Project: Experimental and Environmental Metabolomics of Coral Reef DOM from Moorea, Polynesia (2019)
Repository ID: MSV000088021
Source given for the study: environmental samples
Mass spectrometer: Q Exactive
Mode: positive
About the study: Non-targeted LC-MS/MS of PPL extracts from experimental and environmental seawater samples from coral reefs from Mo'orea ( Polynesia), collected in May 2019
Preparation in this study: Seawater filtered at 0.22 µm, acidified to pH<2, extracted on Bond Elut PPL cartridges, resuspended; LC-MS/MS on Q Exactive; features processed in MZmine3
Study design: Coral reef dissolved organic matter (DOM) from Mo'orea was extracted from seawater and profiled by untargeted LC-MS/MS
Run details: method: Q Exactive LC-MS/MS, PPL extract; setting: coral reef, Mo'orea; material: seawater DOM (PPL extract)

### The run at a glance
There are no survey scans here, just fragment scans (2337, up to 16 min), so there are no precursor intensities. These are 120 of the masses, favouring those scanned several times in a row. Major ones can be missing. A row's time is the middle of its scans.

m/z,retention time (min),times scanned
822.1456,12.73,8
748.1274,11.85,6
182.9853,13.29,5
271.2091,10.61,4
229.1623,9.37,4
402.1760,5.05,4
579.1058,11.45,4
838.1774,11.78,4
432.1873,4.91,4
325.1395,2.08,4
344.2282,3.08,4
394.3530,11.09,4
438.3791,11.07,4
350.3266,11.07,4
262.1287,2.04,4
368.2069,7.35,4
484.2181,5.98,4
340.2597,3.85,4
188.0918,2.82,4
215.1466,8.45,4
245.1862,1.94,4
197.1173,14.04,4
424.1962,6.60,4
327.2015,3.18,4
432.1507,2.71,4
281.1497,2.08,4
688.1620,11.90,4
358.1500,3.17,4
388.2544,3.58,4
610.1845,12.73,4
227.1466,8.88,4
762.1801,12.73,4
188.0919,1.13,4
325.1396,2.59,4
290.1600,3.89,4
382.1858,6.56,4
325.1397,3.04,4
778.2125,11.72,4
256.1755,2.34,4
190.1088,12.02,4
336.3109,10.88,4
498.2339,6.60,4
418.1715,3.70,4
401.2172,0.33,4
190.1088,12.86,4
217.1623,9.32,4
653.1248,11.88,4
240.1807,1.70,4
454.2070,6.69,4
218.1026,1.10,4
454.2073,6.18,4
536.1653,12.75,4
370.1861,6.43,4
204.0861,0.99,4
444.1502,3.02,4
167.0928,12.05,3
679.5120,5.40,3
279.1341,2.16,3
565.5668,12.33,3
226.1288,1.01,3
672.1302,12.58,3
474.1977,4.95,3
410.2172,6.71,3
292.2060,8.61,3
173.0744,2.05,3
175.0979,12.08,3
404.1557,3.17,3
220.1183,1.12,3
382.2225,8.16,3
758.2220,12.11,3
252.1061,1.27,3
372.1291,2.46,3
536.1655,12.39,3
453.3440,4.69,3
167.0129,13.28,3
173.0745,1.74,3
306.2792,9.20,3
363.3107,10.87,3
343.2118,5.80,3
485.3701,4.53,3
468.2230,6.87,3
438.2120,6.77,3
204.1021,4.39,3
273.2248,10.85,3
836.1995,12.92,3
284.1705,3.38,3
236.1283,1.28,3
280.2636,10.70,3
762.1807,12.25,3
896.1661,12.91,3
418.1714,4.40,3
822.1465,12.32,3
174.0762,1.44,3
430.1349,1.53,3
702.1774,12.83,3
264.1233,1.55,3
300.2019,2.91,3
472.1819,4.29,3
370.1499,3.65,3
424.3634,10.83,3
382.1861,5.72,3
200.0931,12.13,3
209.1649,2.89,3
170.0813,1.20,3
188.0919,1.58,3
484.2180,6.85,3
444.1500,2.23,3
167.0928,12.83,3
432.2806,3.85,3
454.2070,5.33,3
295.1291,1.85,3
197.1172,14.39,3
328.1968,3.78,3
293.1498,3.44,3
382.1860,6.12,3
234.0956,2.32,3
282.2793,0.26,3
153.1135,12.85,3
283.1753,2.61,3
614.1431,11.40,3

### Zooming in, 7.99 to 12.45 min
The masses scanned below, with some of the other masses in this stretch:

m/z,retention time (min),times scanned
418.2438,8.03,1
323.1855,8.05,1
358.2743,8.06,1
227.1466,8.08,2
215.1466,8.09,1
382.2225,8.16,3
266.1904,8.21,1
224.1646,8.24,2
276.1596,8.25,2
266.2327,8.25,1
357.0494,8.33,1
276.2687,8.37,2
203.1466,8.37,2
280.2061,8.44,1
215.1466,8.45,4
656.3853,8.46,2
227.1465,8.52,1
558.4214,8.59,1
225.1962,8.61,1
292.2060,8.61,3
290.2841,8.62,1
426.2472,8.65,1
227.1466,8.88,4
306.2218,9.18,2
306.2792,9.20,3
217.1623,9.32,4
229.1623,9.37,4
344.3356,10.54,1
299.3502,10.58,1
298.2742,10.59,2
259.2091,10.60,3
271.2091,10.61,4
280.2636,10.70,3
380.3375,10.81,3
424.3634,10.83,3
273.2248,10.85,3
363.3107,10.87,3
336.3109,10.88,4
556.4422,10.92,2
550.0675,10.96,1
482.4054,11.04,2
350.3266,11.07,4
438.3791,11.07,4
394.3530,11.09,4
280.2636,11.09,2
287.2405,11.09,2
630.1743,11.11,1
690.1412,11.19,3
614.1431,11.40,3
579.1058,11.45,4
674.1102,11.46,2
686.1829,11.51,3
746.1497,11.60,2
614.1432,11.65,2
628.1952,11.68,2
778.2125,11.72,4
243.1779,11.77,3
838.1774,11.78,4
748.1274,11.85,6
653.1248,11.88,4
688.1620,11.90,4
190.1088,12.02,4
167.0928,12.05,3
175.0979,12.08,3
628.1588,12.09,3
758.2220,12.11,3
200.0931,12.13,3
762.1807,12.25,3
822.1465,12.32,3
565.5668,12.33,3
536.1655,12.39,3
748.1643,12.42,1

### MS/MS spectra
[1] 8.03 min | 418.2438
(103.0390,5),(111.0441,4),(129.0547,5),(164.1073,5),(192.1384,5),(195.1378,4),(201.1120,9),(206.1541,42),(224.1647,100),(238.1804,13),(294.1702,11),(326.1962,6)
Tentative composition C20H36NO8+.
Fragment ions:
- m/z 326.1962 C17H28NO5+
- m/z 238.1804 C14H24NO2+
- m/z 224.1647 C13H22NO2+
- m/z 206.1541 C13H20NO+
- m/z 201.1120 C10H17O4+
- m/z 195.1378 C12H19O2+
- m/z 192.1384 C12H18NO+
- m/z 164.1073 C10H14NO+
- m/z 129.0547 C6H9O3+
- m/z 111.0441 C6H7O2+
- m/z 103.0390 C4H7O3+

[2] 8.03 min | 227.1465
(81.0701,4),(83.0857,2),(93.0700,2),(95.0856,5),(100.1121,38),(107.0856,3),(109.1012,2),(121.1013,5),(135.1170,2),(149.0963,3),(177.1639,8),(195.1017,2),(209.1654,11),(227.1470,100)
Tentative composition C13H23OS+. This spectrum alone may not be enough to confirm it.

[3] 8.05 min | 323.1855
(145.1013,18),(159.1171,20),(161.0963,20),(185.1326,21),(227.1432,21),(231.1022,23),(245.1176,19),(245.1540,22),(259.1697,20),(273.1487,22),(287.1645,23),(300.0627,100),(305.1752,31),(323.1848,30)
Likely formula C18H26O5 ([M+H]+, ion C18H27O5+).
Fragment ions:
- m/z 323.1848 C18H27O5+ precursor
- m/z 305.1752 C18H25O4+
- m/z 287.1645 C18H23O3+
- m/z 273.1487 C17H21O3+
- m/z 259.1697 C17H23O2+
- m/z 245.1540 C16H21O2+
- m/z 245.1176 C15H17O3+
- m/z 227.1432 C16H19O+
- m/z 185.1326 C14H17+
- m/z 161.0963 C11H13O+
- m/z 159.1171 C12H15+
- m/z 145.1013 C11H13+

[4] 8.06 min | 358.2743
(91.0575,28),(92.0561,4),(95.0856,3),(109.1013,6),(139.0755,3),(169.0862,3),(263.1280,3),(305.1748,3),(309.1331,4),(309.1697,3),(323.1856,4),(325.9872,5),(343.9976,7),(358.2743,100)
Fragments with one fitting formula: 109.1013 C8H13+, 95.0856 C7H11+.

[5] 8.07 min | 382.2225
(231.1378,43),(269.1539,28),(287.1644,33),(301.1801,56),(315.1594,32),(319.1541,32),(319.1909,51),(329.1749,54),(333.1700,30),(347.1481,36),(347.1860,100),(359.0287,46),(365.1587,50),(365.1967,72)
Likely formula C20H28O6 ([M+NH4]+, ion C20H32NO6+).
Fragment ions:
- m/z 365.1967 C20H29O6+
- m/z 347.1860 C20H27O5+
- m/z 333.1700 C19H25O5+
- m/z 329.1749 C20H25O4+
- m/z 319.1909 C19H27O4+
- m/z 319.1541 C18H23O5+
- m/z 315.1594 C19H23O4+
- m/z 301.1801 C19H25O3+
- m/z 287.1644 C18H23O3+
- m/z 269.1539 C18H21O2+
- m/z 231.1378 C15H19O2+

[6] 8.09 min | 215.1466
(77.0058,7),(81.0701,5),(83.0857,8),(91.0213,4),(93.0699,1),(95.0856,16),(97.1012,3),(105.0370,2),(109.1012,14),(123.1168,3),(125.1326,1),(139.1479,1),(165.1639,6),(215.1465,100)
Likely formula C12H22OS ([M+H]+, ion C12H23OS+).
Fragment ions:
- m/z 215.1465 C12H23OS+ precursor
- m/z 165.1639 C12H21+
- m/z 139.1479 C10H19+
- m/z 125.1326 C9H17+
- m/z 123.1168 C9H15+
- m/z 109.1012 C8H13+
- m/z 105.0370 C4H9OS+
- m/z 97.1012 C7H13+
- m/z 95.0856 C7H11+
- m/z 93.0699 C7H9+
- m/z 91.0213 C3H7OS+
- m/z 83.0857 C6H11+
- m/z 81.0701 C6H9+
- m/z 77.0058 C2H5OS+

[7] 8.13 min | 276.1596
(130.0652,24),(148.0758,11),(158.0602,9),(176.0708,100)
The ion is C16H22NO3+.
Fragment ions:
- m/z 176.0708 C10H10NO2+
- m/z 158.0602 C10H8NO+
- m/z 148.0758 C9H10NO+
- m/z 130.0652 C9H8N+
Chance of each structure for C16H21NO3 [M+H]+:
- O=C(Cc1c[nH]c2ccccc12)OCCCCCCO (in silico): 0.20
- other: 0.80

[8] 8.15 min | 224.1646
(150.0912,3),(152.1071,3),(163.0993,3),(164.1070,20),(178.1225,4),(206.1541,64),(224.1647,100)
Likely formula C13H21NO2 ([M+H]+, ion C13H22NO2+).
Fragment ions:
- m/z 224.1647 C13H22NO2+ precursor
- m/z 206.1541 C13H20NO+
- m/z 178.1225 C11H16NO+
- m/z 164.1070 C10H14NO+
- m/z 152.1071 C9H14NO+
- m/z 150.0912 C9H12NO+

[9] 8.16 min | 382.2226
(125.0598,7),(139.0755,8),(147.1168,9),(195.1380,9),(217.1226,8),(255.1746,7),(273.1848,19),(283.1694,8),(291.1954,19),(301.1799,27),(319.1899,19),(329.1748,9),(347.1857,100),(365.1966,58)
Likely formula C20H28O6 ([M+NH4]+, ion C20H32NO6+).
Fragment ions:
- m/z 365.1966 C20H29O6+
- m/z 347.1857 C20H27O5+
- m/z 329.1748 C20H25O4+
- m/z 319.1899 C19H27O4+
- m/z 301.1799 C19H25O3+
- m/z 291.1954 C18H27O3+
- m/z 283.1694 C19H23O2+
- m/z 273.1848 C18H25O2+
- m/z 255.1746 C18H23O+
- m/z 217.1226 C14H17O2+
- m/z 195.1380 C12H19O2+
- m/z 147.1168 C11H15+
- m/z 139.0755 C8H11O2+
- m/z 125.0598 C7H9O2+

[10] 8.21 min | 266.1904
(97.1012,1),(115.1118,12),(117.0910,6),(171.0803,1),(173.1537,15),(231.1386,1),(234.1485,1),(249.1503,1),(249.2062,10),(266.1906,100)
Fragments with one fitting formula: 173.1537 C10H21O2+, 117.0910 C6H13O2+, 115.1118 C7H15O+.

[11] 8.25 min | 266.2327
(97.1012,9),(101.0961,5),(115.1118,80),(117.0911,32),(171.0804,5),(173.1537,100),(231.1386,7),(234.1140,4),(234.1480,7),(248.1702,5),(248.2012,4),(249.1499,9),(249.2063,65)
[M+NH4]+ of C13H28O4, probably Tri(propylene glycol) butyl ether, CCCCOCC(C)OCC(C)OCC(C)O. Class: Organooxygen compounds.
Fragment ions:
- m/z 249.2063 C13H29O4+
- m/z 173.1537 C10H21O2+ (*C(C)COC(C)COCCCC)
- m/z 117.0911 C6H13O2+ (*CC(C)OCC(C)O)
- m/z 115.1118 C7H15O+ (*C(C)COCCCC)
- m/z 101.0961 C6H13O+
- m/z 97.1012 C7H13+
Chance of each structure for C13H28O4 [M+NH4]+:
- Tri(propylene glycol) butyl ether, CCCCOCC(C)OCC(C)OCC(C)O: 0.70
- 3-[3-(3-butoxypropoxy)propoxy]propan-1-ol, CCCCOCCCOCCCOCCCO: 0.08
- other: 0.22

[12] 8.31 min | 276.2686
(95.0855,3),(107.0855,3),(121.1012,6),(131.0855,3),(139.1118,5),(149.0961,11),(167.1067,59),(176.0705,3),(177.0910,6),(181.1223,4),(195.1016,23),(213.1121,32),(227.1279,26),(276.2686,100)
Tentative composition C19H34N+. This scan alone may not settle the call. Some main peaks are unassigned, so the spectrum may be mixed.

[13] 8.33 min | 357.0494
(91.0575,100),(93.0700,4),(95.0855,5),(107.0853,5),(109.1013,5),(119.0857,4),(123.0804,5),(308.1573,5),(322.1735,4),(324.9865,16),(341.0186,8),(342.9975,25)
Fragments with one fitting formula: 123.0804 C8H11O+, 95.0855 C7H11+.

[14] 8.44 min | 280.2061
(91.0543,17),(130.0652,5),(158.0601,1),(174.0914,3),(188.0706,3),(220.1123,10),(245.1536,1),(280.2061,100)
Tentative composition C20H26N+.
Fragment ions:
- m/z 280.2061 C20H26N+ precursor
- m/z 130.0652 C9H8N+
- m/z 91.0543 C7H7+

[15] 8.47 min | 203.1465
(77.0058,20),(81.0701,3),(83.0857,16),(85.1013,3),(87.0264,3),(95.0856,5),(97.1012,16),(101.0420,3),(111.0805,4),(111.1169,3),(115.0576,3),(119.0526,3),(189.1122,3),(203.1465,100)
Likely formula C11H22OS ([M+H]+, ion C11H23OS+).
Fragment ions:
- m/z 203.1465 C11H23OS+ precursor
- m/z 119.0526 C5H11OS+
- m/z 115.0576 C6H11S+
- m/z 111.1169 C8H15+
- m/z 111.0805 C7H11O+
- m/z 101.0420 C5H9S+
- m/z 97.1012 C7H13+
- m/z 95.0856 C7H11+
- m/z 87.0264 C4H7S+
- m/z 85.1013 C6H13+
- m/z 83.0857 C6H11+
- m/z 81.0701 C6H9+
- m/z 77.0058 C2H5OS+

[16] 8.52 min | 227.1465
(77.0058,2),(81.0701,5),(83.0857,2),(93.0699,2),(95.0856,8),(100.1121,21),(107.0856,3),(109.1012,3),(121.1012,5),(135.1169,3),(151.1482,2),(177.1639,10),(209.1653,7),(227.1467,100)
Likely formula C13H22OS ([M+H]+, ion C13H23OS+). This scan alone may not settle the call.
Fragment ions:
- m/z 227.1467 C13H23OS+ precursor
- m/z 177.1639 C13H21+
- m/z 151.1482 C11H19+
- m/z 135.1169 C10H15+
- m/z 121.1012 C9H13+
- m/z 109.1012 C8H13+
- m/z 107.0856 C8H11+
- m/z 95.0856 C7H11+
- m/z 93.0699 C7H9+
- m/z 83.0857 C6H11+
- m/z 81.0701 C6H9+
- m/z 77.0058 C2H5OS+

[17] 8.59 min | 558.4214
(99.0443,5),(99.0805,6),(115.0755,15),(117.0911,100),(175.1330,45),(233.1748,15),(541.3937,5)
[M+NH4]+ of C27H56O10; best candidate, uncertain: PPG (9), CC(O)COC(C)COC(C)COC(C)COC(C)COC(C)COC(C)COC(C)COC(C)CO. Class: Organooxygen compounds.
Fragment ions:
- m/z 541.3937 C27H57O10+
- m/z 233.1748 C12H25O4+
- m/z 175.1330 C9H19O3+
- m/z 117.0911 C6H13O2+
- m/z 115.0755 C6H11O2+
- m/z 99.0805 C6H11O+
- m/z 99.0443 C5H7O2+
Chance of each structure for C27H56O10 [M+NH4]+:
- PPG (9), CC(O)COC(C)COC(C)COC(C)COC(C)COC(C)COC(C)COC(C)COC(C)CO: 0.64
- other: 0.36

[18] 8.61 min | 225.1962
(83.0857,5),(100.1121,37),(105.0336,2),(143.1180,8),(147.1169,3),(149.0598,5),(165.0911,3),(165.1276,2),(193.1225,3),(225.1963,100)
[M+H]+ of C13H24N2O, probably Dicyclohexylurea, O=C(NC1CCCCC1)NC1CCCCC1.
Fragment ions:
- m/z 225.1963 C13H25N2O+ precursor
- m/z 165.1276 C11H17O+
- m/z 147.1169 C11H15+
- m/z 143.1180 C7H15N2O+ (*NC(=O)NC1CCCCC1)
- m/z 105.0336 C7H5O+
- m/z 100.1121 C6H14N+ (*NC1CCCCC1)
- m/z 83.0857 C6H11+ (*C1CCCCC1)
Chance of each structure for C13H24N2O [M+H]+:
- Dicyclohexylurea, O=C(NC1CCCCC1)NC1CCCCC1: 0.71
- other: 0.29

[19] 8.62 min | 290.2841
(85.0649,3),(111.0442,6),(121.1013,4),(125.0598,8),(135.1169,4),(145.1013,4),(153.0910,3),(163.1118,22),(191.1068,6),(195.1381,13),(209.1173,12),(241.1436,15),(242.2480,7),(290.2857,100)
Fragments with one fitting formula: 135.1169 C10H15+, 121.1013 C9H13+, 85.0649 C5H9O+.

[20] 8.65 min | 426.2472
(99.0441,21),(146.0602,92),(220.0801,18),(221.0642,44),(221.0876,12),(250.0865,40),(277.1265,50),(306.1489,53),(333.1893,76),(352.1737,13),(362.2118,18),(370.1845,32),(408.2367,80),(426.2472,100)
Tentative composition C22H36NO7+. This scan alone may not settle the call.

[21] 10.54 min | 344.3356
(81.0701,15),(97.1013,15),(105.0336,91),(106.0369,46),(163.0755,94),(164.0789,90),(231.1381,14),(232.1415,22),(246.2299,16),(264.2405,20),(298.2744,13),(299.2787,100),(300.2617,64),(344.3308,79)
Precursor loses C2H7N to 299.2787. Fragments with one fitting formula: 97.1013 C7H13+, 81.0701 C6H9+.

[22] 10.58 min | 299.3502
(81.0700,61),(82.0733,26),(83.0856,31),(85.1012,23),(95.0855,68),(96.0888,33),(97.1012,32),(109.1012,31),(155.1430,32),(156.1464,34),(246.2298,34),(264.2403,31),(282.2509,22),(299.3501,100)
Tentative composition C20H44N+. The selected precursor is its M+1 isotope peak.

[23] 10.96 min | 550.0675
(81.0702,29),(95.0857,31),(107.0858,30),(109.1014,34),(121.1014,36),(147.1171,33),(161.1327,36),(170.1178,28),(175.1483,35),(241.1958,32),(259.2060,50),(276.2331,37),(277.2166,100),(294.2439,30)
Fragments with one fitting formula: 170.1178 C9H16NO2+, 161.1327 C12H17+, 147.1171 C11H15+, 121.1014 C9H13+, 109.1014 C8H13+, 107.0858 C8H11+, 95.0857 C7H11+, 81.0702 C6H9+.

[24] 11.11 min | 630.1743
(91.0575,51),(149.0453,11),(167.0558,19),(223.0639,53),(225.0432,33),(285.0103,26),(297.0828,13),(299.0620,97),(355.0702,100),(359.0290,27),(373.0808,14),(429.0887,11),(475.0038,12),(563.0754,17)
Reads as siloxane background ion.

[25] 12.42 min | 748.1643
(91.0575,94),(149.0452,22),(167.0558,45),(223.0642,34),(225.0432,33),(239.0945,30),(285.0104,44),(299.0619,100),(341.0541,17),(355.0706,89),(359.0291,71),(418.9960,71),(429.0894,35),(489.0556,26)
Reads as siloxane background ion.

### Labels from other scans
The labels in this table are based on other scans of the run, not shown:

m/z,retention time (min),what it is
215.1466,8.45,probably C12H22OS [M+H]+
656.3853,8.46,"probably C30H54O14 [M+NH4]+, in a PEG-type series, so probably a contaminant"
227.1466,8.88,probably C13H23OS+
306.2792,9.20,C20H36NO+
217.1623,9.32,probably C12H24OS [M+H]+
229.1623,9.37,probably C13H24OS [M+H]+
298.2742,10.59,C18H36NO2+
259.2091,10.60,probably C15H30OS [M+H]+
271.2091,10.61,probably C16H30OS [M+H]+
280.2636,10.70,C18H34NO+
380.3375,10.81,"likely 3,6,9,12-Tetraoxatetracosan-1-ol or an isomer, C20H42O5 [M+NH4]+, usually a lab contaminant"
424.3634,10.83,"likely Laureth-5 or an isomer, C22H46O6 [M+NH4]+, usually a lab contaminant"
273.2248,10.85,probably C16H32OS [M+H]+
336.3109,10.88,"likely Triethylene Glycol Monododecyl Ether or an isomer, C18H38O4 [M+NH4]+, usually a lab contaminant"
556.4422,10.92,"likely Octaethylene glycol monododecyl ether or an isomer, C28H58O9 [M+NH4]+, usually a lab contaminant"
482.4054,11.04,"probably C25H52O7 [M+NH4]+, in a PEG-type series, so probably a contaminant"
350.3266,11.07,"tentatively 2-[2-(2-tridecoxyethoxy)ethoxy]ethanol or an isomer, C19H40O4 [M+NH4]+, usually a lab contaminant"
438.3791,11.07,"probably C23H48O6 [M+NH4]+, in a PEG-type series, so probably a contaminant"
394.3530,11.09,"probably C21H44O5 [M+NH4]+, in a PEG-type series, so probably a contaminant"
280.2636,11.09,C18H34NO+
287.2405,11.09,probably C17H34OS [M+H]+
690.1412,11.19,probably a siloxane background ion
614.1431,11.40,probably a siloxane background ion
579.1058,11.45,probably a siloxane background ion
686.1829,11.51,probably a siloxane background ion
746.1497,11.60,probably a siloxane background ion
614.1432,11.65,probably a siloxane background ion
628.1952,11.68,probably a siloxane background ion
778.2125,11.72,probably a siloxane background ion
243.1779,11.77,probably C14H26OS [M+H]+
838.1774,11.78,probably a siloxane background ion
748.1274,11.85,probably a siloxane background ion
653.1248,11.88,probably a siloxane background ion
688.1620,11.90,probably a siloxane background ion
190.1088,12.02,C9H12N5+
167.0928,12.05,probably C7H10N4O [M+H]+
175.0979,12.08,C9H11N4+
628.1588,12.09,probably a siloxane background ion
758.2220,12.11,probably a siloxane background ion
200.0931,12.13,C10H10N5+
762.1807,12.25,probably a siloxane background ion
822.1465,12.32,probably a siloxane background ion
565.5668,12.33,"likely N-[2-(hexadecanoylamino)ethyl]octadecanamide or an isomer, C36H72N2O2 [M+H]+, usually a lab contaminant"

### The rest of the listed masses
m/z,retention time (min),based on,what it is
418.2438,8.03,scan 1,tentatively C20H36NO8+
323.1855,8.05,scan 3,probably C18H26O5 [M+H]+
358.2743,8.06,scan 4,no label
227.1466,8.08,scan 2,tentatively C13H23OS+
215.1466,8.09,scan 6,probably C12H22OS [M+H]+
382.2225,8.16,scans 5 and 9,probably C20H28O6 [M+NH4]+
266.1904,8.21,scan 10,no label
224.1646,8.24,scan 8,probably C13H21NO2 [M+H]+
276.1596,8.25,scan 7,C16H22NO3+
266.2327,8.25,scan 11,"likely Tri(propylene glycol) butyl ether, C13H28O4 [M+NH4]+, usually a lab contaminant"
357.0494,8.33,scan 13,no label
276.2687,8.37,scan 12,tentatively C19H34N+ (the spectrum may be mixed)
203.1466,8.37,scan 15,probably C11H22OS [M+H]+
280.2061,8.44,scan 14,tentatively C20H26N+
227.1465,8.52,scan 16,probably C13H22OS [M+H]+
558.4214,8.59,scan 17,"tentatively PPG (9), C27H56O10 [M+NH4]+, usually a lab contaminant"
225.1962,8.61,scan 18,"likely Dicyclohexylurea, C13H24N2O [M+H]+, usually a lab contaminant"
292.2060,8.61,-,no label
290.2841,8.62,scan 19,no label
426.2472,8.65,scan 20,tentatively C22H36NO7+
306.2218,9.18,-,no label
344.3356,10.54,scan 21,no label
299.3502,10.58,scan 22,perhaps an isotope peak of C20H44N+
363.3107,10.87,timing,"probably [M+H]+ of the molecule that gives 380.3375 (likely 3,6,9,12-Tetraoxatetracosan-1-ol or an isomer), usually a lab contaminant"
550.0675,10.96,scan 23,no label
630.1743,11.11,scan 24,probably a siloxane background ion
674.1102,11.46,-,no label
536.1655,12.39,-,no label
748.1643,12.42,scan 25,probably a siloxane background ion

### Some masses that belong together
- At 10.81 min, 2 masses probably come from one molecule, likely 3,6,9,12-Tetraoxatetracosan-1-ol or an isomer (C20H42O5), usually a lab contaminant: 380.3375 [M+NH4]+ and 363.3107 [M+H]+.